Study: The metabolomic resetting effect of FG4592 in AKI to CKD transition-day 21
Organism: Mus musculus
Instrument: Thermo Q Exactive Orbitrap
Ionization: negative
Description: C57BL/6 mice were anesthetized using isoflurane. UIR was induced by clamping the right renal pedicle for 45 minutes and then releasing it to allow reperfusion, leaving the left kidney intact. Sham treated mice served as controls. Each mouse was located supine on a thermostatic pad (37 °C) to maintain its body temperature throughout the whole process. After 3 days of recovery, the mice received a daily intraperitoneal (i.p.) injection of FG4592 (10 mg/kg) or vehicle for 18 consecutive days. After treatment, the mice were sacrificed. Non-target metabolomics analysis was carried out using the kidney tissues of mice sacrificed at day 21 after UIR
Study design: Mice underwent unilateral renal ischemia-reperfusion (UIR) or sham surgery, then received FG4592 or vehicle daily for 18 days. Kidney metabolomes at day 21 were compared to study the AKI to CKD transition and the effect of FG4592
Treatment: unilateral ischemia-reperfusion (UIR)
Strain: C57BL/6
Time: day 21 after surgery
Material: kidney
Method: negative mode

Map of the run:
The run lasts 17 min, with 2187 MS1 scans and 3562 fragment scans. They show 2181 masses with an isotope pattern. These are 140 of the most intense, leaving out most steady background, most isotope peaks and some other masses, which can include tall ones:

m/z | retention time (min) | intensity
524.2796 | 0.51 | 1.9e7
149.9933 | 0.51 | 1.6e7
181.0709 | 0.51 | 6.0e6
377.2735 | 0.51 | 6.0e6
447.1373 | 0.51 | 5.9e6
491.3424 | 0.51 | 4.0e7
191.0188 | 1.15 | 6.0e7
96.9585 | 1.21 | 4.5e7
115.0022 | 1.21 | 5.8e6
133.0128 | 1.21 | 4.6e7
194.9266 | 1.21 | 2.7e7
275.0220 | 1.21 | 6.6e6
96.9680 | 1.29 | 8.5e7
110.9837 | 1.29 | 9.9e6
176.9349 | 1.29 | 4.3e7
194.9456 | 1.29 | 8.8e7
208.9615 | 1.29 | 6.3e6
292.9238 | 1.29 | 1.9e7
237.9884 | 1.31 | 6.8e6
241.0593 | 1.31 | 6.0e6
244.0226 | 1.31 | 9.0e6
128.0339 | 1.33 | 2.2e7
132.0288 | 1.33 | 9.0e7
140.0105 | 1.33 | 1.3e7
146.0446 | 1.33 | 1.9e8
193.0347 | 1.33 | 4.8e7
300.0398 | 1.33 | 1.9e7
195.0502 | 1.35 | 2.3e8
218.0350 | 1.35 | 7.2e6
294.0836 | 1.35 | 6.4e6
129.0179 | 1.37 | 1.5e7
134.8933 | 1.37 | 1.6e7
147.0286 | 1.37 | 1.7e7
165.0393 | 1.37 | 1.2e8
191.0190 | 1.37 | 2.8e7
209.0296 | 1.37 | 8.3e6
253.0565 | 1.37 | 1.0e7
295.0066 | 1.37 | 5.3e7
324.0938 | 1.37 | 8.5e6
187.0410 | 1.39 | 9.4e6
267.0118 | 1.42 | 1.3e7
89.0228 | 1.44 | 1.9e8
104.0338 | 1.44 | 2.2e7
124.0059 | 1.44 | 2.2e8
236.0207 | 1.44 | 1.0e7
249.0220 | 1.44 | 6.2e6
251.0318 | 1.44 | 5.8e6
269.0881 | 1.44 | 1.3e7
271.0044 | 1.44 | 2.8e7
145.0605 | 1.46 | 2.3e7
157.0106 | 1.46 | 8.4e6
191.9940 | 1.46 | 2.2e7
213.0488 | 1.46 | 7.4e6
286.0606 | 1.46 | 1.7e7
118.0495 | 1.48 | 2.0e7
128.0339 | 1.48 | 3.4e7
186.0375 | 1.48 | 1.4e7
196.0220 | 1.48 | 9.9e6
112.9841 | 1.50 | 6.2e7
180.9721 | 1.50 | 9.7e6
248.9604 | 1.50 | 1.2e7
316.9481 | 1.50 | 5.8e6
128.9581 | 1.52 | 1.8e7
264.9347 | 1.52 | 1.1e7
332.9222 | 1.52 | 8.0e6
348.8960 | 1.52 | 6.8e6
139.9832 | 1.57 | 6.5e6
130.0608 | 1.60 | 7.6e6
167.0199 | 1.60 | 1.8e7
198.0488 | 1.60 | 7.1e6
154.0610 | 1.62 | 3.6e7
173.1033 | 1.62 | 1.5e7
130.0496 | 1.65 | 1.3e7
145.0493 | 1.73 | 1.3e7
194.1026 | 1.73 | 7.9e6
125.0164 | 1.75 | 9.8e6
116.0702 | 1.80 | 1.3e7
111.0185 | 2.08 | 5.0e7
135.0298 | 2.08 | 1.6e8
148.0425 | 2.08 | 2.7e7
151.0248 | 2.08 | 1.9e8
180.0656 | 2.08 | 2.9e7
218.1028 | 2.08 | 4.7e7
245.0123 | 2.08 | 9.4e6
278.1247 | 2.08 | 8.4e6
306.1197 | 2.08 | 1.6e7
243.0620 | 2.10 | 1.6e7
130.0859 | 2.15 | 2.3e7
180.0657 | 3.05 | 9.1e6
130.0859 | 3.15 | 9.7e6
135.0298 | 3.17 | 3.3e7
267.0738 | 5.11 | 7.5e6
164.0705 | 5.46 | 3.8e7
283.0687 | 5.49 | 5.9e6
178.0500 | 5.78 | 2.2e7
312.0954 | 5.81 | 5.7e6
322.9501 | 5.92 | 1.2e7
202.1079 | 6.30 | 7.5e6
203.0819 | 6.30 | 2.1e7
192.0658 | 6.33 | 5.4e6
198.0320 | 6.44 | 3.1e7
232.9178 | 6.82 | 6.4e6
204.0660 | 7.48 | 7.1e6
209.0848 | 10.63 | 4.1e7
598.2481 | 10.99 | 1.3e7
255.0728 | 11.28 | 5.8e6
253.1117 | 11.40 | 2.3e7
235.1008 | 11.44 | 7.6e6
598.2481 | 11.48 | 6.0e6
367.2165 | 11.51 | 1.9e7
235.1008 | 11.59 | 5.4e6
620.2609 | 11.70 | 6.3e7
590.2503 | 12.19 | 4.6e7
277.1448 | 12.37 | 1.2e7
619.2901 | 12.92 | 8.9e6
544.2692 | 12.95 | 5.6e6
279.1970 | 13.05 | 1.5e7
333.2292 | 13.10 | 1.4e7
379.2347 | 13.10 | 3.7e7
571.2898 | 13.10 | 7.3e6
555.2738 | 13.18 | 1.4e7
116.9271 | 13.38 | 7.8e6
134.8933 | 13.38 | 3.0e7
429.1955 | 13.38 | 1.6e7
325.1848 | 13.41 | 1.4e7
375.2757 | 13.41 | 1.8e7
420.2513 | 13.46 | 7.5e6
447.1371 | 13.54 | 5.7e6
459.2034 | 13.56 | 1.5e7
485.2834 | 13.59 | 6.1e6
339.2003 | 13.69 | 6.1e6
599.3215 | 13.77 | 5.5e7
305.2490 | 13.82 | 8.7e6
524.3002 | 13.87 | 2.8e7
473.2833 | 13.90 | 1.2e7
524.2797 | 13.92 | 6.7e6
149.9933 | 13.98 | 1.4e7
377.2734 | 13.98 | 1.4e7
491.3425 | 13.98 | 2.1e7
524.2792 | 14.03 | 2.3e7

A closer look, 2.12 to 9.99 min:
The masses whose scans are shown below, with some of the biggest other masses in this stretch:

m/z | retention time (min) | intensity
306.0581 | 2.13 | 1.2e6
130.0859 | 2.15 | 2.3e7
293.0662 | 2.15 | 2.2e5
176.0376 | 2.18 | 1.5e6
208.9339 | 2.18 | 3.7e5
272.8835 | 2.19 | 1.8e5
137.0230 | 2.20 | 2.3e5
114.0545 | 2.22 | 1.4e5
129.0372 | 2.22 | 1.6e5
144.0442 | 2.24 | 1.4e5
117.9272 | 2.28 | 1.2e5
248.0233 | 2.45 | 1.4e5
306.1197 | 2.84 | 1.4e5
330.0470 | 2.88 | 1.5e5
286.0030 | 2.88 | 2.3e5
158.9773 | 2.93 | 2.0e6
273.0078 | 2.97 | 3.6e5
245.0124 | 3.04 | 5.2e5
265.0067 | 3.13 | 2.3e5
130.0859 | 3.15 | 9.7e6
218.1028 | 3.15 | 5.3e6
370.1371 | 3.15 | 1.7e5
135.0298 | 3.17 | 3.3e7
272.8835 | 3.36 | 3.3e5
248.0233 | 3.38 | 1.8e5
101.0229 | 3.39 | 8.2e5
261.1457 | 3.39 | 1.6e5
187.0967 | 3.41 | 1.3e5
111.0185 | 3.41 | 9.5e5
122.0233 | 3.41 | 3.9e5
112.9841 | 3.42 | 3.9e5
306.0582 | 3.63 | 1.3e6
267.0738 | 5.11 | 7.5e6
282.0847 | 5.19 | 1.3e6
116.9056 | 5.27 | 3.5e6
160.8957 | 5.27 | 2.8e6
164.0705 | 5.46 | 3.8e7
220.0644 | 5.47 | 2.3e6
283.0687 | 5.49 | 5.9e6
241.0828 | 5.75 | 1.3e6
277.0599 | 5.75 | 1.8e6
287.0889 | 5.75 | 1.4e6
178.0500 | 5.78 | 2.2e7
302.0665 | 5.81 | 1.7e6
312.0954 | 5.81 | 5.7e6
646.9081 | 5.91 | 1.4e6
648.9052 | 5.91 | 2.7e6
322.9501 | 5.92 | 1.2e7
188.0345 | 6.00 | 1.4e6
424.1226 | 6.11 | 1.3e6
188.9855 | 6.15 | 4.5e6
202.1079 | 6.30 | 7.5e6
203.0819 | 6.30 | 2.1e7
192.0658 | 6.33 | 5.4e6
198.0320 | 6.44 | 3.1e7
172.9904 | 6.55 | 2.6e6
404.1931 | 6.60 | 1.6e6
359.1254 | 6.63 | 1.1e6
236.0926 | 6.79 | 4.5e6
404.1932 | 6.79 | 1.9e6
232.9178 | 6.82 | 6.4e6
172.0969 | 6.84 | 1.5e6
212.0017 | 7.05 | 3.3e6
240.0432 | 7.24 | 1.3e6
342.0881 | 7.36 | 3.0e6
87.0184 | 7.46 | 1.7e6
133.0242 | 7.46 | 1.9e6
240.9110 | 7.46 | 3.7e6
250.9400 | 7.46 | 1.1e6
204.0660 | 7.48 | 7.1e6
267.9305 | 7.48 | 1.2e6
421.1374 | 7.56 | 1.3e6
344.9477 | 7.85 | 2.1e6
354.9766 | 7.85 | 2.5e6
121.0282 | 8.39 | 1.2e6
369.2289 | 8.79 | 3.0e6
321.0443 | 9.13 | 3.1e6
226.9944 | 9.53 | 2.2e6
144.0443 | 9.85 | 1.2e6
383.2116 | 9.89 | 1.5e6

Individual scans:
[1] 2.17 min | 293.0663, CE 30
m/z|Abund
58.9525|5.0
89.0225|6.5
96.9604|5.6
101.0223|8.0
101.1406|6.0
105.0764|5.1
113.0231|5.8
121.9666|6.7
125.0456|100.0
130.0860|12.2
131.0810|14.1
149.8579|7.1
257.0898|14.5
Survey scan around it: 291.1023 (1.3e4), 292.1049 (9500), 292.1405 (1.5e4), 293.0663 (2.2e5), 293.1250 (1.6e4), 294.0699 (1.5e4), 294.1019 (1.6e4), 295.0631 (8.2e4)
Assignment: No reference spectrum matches. No formula scored well. Precursor loses HCl to 257.0898. By mass alone: 89.0225 C3H5O3-.

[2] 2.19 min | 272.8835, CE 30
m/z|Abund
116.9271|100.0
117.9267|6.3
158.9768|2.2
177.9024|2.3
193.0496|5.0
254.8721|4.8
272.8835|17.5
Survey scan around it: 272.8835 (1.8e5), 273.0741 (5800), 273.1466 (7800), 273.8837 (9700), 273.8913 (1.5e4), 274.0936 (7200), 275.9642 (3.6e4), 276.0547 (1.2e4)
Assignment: Reads as inorganic or metal-containing ion.

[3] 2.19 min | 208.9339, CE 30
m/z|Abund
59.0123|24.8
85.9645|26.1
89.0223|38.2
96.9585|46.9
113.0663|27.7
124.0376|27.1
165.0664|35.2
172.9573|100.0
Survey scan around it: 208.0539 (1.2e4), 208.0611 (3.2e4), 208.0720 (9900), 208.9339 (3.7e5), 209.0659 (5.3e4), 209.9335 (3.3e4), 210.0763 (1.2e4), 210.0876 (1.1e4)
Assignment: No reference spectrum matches. No formula scored well. Precursor loses HCl to 172.9573.

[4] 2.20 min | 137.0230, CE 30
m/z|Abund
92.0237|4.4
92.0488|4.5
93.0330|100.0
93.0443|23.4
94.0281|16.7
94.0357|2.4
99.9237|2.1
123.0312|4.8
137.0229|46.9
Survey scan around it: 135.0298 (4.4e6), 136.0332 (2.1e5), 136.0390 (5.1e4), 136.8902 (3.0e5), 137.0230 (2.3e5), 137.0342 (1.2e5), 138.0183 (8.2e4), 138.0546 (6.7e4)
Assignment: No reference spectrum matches. Tentative formulas, best first: C7H5O3-, score 0.56. The first would be C7H6O3 as [M-H]-. Precursor loses CO2 to 93.0330. The spectrum may be mixed.

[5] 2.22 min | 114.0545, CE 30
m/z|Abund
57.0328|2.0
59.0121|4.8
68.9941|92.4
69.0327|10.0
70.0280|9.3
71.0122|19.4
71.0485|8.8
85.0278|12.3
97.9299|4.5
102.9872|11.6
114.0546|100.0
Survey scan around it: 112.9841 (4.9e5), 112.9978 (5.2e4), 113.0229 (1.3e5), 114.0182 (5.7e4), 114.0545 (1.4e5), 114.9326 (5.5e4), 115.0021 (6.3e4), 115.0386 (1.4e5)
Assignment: Peaks explained: 85.0278 C4H5O2-, 71.0485 C4H7O-, 71.0122 C3H3O2-, 70.0280 C3H4NO-, 69.0327 C4H5O-, 59.0121 C2H3O2-. Ion C5H8NO2-, likely [M-H]- of C5H9NO2; structure open.

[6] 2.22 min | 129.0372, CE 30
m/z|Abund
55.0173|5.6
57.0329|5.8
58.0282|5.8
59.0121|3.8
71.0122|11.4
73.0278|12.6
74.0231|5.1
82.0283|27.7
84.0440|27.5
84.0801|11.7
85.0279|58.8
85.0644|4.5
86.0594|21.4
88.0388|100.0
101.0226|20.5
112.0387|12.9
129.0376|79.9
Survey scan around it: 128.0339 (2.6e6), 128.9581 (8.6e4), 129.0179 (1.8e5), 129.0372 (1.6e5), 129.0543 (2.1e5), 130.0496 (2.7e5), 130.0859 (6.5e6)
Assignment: Ion C5H6NO3-, likely [M-H]- of C5H7NO3; structure open. What was isolated is the M+1 isotope of that ion. The spectrum may be mixed.

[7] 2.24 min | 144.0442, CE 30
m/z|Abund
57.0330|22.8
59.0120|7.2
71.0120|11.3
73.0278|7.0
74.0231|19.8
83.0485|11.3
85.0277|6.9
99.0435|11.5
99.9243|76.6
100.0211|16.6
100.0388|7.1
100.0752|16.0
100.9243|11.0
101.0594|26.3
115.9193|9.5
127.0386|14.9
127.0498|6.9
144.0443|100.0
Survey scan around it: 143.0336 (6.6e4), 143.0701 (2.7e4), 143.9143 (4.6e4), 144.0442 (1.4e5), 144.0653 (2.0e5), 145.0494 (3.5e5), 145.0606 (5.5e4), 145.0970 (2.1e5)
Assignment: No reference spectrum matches. No formula scored well. The spectrum may be mixed.

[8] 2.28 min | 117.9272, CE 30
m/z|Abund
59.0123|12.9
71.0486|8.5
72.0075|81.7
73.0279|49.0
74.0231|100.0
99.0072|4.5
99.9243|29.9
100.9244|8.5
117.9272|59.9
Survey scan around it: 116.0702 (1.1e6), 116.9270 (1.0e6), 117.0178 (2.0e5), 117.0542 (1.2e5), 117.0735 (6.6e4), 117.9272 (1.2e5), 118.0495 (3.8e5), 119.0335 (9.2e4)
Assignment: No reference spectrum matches. No formula scored well. The spectrum may be mixed.

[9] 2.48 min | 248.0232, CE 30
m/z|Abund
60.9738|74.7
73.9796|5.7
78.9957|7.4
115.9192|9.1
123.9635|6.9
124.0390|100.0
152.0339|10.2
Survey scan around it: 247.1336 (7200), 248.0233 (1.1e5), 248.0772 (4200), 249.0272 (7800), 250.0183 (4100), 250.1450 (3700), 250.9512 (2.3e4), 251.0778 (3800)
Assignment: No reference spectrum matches. No formula scored well.

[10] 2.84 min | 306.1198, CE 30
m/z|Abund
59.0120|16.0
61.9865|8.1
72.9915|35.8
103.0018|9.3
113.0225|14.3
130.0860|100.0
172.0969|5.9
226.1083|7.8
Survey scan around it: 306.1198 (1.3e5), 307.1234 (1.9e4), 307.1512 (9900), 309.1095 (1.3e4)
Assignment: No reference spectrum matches. Tentative formulas, best first: C12H20NO8-, score 0.63. The first would be C12H21NO8 as [M-H]-. Precursor loses C6H8O6 to 130.0860. By mass alone: 103.0018 C3H3O4-, 72.9915 C2HO3-, 59.0120 C2H3O2-.

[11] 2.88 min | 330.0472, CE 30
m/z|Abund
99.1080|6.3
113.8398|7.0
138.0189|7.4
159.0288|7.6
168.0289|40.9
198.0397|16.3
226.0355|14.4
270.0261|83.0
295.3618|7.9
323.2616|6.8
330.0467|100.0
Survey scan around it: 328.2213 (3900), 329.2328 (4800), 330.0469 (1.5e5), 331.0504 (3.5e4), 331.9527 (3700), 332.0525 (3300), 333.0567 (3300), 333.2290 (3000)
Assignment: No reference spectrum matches. Tentative formulas, best first: C11H13N3O7P-, score 0.19. Precursor loses C2H4O2 to 270.0261.

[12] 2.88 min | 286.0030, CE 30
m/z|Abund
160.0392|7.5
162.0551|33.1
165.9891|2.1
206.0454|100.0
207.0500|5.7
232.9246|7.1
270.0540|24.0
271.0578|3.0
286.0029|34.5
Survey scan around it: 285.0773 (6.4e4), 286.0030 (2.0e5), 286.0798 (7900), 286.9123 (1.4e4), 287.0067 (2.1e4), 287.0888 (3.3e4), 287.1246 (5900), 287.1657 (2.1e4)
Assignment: Ion C10H8NO7S-, likely [M-H]- of C10H9NO7S; structure open.

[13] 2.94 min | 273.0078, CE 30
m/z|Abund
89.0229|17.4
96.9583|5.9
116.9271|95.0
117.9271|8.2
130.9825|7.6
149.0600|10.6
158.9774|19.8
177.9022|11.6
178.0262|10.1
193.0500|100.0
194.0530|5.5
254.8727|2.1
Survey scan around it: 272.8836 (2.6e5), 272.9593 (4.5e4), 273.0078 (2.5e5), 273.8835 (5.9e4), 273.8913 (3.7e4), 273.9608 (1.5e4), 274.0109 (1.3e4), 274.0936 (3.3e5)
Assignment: Ion C10H9O7S-, likely [M-H]- of C10H10O7S; structure open. Likely class: Cinnamic acids and derivatives.
Possible structures for C10H10O7S [M-H]- (probability):
0.21 ferulic acid 4-sulfate, COc1cc(C=CC(=O)O)ccc1OS(=O)(=O)O
0.04 Isoferulic acid 3-sulfate, COc1ccc(C=CC(=O)O)cc1OS(=O)(=O)O
0.75 something else

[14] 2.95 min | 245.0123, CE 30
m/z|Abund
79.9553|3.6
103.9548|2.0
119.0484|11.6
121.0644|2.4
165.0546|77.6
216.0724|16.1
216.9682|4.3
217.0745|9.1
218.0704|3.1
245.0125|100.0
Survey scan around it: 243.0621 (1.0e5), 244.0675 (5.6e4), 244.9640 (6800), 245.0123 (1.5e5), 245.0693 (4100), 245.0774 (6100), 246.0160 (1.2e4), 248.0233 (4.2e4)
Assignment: Assigned ions: 165.0546 C9H9O3-, 119.0484 C8H7O-. Ion C9H9O6S-, likely [M-H]- of C9H10O6S; structure open. Likely class: Phenylpropanoic acids.
Possible structures for C9H10O6S [M-H]- (probability):
0.07 3-[4-(sulfooxy)phenyl]propanoic acid, O=C(O)CCc1ccc(OS(=O)(=O)O)cc1
0.04 3-(3-Hydroxyphenyl)propionic acid sulfate, O=C(O)CCc1cccc(OS(=O)(=O)O)c1
0.89 something else

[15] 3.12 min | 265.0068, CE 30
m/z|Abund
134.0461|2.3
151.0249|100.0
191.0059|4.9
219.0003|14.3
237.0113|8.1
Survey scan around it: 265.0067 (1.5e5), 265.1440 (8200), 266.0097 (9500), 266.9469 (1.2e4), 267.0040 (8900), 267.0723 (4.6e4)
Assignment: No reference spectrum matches. Tentative formulas, best first: C6H9N4O4S2-, score 0.34. Precursor loses CH2O2 to 219.0003.

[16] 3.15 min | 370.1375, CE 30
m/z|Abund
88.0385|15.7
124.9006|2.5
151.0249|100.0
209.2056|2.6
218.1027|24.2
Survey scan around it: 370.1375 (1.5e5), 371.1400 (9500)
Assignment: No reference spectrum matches. Tentative formulas, best first: C12H25N3O8P-, score 0.62; C19H20N3O5-, score 0.09. By mass alone: 88.0385 C3H6NO2-.

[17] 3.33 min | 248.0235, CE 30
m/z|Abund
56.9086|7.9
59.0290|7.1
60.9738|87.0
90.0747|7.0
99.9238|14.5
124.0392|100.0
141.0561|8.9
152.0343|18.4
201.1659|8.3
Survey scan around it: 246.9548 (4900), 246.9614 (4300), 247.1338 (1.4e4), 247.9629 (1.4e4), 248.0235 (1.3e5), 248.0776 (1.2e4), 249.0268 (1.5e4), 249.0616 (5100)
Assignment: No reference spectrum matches. Tentative formulas, best first: C8H10NO6S-, score 0.20.

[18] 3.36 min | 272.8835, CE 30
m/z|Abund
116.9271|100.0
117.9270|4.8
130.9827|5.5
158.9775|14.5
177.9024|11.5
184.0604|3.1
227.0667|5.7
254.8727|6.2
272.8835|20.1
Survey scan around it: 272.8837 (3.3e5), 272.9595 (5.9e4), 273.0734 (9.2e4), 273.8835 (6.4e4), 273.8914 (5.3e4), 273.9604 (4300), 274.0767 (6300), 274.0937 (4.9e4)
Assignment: Reads as inorganic or metal-containing ion.

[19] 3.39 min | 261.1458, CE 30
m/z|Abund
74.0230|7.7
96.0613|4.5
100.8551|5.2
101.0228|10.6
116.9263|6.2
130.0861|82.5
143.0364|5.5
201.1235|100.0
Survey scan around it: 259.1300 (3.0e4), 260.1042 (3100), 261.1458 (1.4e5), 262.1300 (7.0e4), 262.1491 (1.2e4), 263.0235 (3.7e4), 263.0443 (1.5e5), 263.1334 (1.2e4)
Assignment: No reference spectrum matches. Tentative formulas, best first: C11H21N2O5-, score 0.20. Precursor loses C2H4O2 to 201.1235. By mass alone: 74.0230 C2H4NO2-.

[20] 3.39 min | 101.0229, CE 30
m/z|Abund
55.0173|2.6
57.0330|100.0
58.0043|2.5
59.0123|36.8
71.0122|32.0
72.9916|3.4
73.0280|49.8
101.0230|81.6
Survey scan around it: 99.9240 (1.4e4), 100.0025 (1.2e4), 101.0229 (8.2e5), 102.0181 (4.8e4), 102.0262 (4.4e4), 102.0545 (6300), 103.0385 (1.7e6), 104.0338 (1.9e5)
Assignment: The ion is C4H5O3-. A better scan would help confirm this.

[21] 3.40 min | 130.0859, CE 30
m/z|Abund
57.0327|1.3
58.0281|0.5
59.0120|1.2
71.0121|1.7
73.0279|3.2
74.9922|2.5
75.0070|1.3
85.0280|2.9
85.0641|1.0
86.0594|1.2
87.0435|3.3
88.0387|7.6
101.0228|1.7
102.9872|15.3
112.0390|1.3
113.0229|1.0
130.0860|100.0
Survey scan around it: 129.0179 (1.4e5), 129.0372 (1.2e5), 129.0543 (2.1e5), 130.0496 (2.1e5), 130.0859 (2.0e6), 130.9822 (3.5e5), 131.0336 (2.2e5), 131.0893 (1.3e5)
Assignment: Fragments: 88.0387 C3H6NO2-, 87.0435 C4H7O2-. Ion C6H12NO2-, likely [M-H]- of C6H13NO2; structure open.

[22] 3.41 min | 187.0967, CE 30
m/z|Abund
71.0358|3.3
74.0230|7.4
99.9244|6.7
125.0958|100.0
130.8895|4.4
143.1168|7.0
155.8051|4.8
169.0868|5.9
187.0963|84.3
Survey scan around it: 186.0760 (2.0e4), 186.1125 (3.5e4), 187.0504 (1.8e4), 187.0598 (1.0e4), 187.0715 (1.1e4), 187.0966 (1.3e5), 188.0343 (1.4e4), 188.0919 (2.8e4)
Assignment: Tentatively Azelaic acid, O=C(O)CCCCCCCC(=O)O (C9H16O4, [M-H]-). Likely class: Fatty Acyls. A better scan would help confirm this.
Possible structures for C9H16O4 [M-H]- (probability):
0.51 Azelaic acid, O=C(O)CCCCCCCC(=O)O
0.06 3-ethylheptanedioic acid, CCC(CCCC(=O)O)CC(=O)O
0.05 3,4-dimethylheptanedioic acid, CC(CCC(=O)O)C(C)CC(=O)O
0.38 something else

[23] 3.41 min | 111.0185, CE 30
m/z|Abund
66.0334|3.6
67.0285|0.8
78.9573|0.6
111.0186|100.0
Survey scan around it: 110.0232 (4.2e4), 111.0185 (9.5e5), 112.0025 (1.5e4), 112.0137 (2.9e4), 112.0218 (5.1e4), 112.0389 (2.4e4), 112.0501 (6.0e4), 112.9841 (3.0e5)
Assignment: Ion C4H3N2O2-, likely [M-H]- of C4H4N2O2; structure open.

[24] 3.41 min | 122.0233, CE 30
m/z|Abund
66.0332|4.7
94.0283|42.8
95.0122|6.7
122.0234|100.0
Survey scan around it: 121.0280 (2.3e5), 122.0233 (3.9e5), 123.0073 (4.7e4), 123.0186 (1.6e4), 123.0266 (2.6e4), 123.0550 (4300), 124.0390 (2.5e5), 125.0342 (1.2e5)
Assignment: Ion C6H4NO2-, likely [M-H]- of C6H5NO2; structure open.

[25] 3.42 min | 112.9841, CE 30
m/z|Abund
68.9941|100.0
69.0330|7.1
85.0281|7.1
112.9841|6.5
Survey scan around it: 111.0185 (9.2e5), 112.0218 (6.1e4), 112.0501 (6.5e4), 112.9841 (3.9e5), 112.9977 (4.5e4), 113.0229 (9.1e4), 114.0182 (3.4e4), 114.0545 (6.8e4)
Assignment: Likely Trifluoroacetic acid, O=C(O)C(F)(F)F (C2HF3O2, [M-H]-). Likely class: Carboxylic acids and derivatives.
Possible structures for C2HF3O2 [M-H]- (probability):
0.81 Trifluoroacetic acid, O=C(O)C(F)(F)F
0.19 something else

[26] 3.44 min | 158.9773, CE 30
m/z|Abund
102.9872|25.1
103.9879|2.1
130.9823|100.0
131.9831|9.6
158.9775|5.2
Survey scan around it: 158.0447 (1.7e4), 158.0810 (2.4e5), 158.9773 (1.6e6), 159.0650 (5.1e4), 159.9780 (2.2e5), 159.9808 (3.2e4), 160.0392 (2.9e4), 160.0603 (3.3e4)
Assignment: Probably not a sample metabolite as such: magnesium adduct ion, MgC3H3O6-.

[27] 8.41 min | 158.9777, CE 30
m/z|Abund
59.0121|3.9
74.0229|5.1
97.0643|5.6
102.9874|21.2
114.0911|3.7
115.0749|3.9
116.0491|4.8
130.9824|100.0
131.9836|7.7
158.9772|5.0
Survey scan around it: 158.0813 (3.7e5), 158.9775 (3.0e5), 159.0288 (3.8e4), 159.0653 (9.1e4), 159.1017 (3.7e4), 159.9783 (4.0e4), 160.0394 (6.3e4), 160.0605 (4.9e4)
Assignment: Probably not a sample metabolite as such: magnesium adduct ion, MgC3H3O6-. A better scan would help confirm this.

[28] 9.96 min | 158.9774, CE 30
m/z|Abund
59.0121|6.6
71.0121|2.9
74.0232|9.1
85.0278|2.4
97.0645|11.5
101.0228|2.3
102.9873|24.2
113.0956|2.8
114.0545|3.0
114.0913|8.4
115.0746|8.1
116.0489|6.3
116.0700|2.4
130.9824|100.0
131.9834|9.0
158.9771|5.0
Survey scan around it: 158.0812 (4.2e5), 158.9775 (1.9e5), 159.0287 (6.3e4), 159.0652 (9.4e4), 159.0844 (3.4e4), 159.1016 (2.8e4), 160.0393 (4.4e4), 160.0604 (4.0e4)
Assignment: Probably not a sample metabolite as such: magnesium adduct ion, MgC3H3O6-. A better scan would help confirm this. The spectrum may be mixed.

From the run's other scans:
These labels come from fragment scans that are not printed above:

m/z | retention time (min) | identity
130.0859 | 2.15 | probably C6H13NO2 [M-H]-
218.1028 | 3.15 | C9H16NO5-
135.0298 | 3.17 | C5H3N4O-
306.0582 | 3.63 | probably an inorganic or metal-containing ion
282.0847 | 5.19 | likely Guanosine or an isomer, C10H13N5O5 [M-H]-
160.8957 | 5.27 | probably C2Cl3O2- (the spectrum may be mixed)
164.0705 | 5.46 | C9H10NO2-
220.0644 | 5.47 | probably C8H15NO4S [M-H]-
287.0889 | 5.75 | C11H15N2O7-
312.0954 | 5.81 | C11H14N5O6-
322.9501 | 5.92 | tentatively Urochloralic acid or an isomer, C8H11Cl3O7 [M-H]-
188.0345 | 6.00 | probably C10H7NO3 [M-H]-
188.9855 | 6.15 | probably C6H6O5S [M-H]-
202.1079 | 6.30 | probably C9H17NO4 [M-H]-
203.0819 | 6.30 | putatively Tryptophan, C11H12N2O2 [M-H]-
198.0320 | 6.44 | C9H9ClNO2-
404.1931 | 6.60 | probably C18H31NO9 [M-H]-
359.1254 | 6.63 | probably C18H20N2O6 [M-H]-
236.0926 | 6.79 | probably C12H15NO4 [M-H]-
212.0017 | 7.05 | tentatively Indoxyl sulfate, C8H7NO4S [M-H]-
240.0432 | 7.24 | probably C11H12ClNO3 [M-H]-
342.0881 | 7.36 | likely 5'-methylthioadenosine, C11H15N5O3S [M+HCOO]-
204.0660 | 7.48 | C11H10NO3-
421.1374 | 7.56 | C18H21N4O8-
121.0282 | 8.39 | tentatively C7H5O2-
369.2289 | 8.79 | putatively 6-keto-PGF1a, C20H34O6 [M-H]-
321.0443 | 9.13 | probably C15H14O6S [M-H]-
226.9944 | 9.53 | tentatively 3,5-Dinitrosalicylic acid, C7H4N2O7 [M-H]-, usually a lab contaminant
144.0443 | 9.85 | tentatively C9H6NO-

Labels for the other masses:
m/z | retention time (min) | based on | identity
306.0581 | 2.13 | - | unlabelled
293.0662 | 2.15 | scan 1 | unlabelled
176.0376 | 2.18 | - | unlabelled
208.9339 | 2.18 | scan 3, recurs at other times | unlabelled (perhaps background, or a peak's tail)
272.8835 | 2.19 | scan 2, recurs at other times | probably an inorganic or metal-containing ion (perhaps background, or a peak's tail)
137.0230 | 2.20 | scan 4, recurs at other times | unlabelled (perhaps background, or a peak's tail)
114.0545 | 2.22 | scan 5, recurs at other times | probably C5H9NO2 [M-H]- (perhaps background, or a peak's tail)
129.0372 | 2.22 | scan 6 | perhaps an isotope peak of C5H6NO3-
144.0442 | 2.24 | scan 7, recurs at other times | unlabelled (perhaps background, or a peak's tail)
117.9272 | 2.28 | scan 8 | unlabelled
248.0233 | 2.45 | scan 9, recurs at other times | unlabelled (perhaps background, or a peak's tail)
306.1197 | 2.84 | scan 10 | unlabelled
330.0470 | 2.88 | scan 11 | unlabelled
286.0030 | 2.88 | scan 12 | probably C10H9NO7S [M-H]-
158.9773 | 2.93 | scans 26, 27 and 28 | probably a magnesium adduct ion
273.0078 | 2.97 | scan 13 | probably C10H10O7S [M-H]-
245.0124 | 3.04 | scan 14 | probably C9H10O6S [M-H]-
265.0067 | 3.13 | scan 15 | unlabelled
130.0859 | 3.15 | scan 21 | probably C6H13NO2 [M-H]-
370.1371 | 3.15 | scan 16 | unlabelled
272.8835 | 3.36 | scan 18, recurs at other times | probably an inorganic or metal-containing ion (perhaps background, or a peak's tail)
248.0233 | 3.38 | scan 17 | unlabelled
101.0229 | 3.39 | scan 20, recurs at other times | probably C4H5O3- (perhaps background, or a peak's tail)
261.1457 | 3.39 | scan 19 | unlabelled
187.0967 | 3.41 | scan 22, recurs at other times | tentatively Azelaic acid, C9H16O4 [M-H]- (perhaps background, or a peak's tail)
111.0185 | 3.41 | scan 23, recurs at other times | probably C4H4N2O2 [M-H]- (perhaps background, or a peak's tail)
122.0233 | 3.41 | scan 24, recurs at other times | probably C6H5NO2 [M-H]- (perhaps background, or a peak's tail)
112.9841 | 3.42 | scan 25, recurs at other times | likely Trifluoroacetic acid, C2HF3O2 [M-H]-, usually a lab contaminant (perhaps background, or a peak's tail)
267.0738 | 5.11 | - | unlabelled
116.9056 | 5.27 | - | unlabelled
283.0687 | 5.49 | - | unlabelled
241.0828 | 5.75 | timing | probably [M-H]- of the molecule that gives 287.0889 (C10H14N2O5)
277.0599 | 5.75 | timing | probably [M+Cl]- of the molecule that gives 287.0889 (C10H14N2O5)
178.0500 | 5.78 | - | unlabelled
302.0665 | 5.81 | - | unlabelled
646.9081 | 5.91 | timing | probably [2M-H]- of the molecule that gives 322.9501 (tentatively Urochloralic acid or an isomer)
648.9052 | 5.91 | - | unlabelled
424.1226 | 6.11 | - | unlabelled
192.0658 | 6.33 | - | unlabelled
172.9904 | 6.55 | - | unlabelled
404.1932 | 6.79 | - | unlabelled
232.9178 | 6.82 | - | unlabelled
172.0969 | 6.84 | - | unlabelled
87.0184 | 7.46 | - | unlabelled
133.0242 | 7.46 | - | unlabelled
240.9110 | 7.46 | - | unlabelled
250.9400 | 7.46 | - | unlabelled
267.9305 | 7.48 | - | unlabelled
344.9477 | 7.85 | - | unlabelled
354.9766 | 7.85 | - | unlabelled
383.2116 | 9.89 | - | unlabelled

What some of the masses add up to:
- At 5.75 min, 3 masses probably come from one molecule, C10H14N2O5: 287.0889 [M+HCOO]-, 241.0828 [M-H]- and 277.0599 [M+Cl]-.
- At 5.92 min, 2 masses probably come from one molecule, tentatively Urochloralic acid or an isomer (C8H11Cl3O7): 322.9501 [M-H]- and 646.9081 [2M-H]-.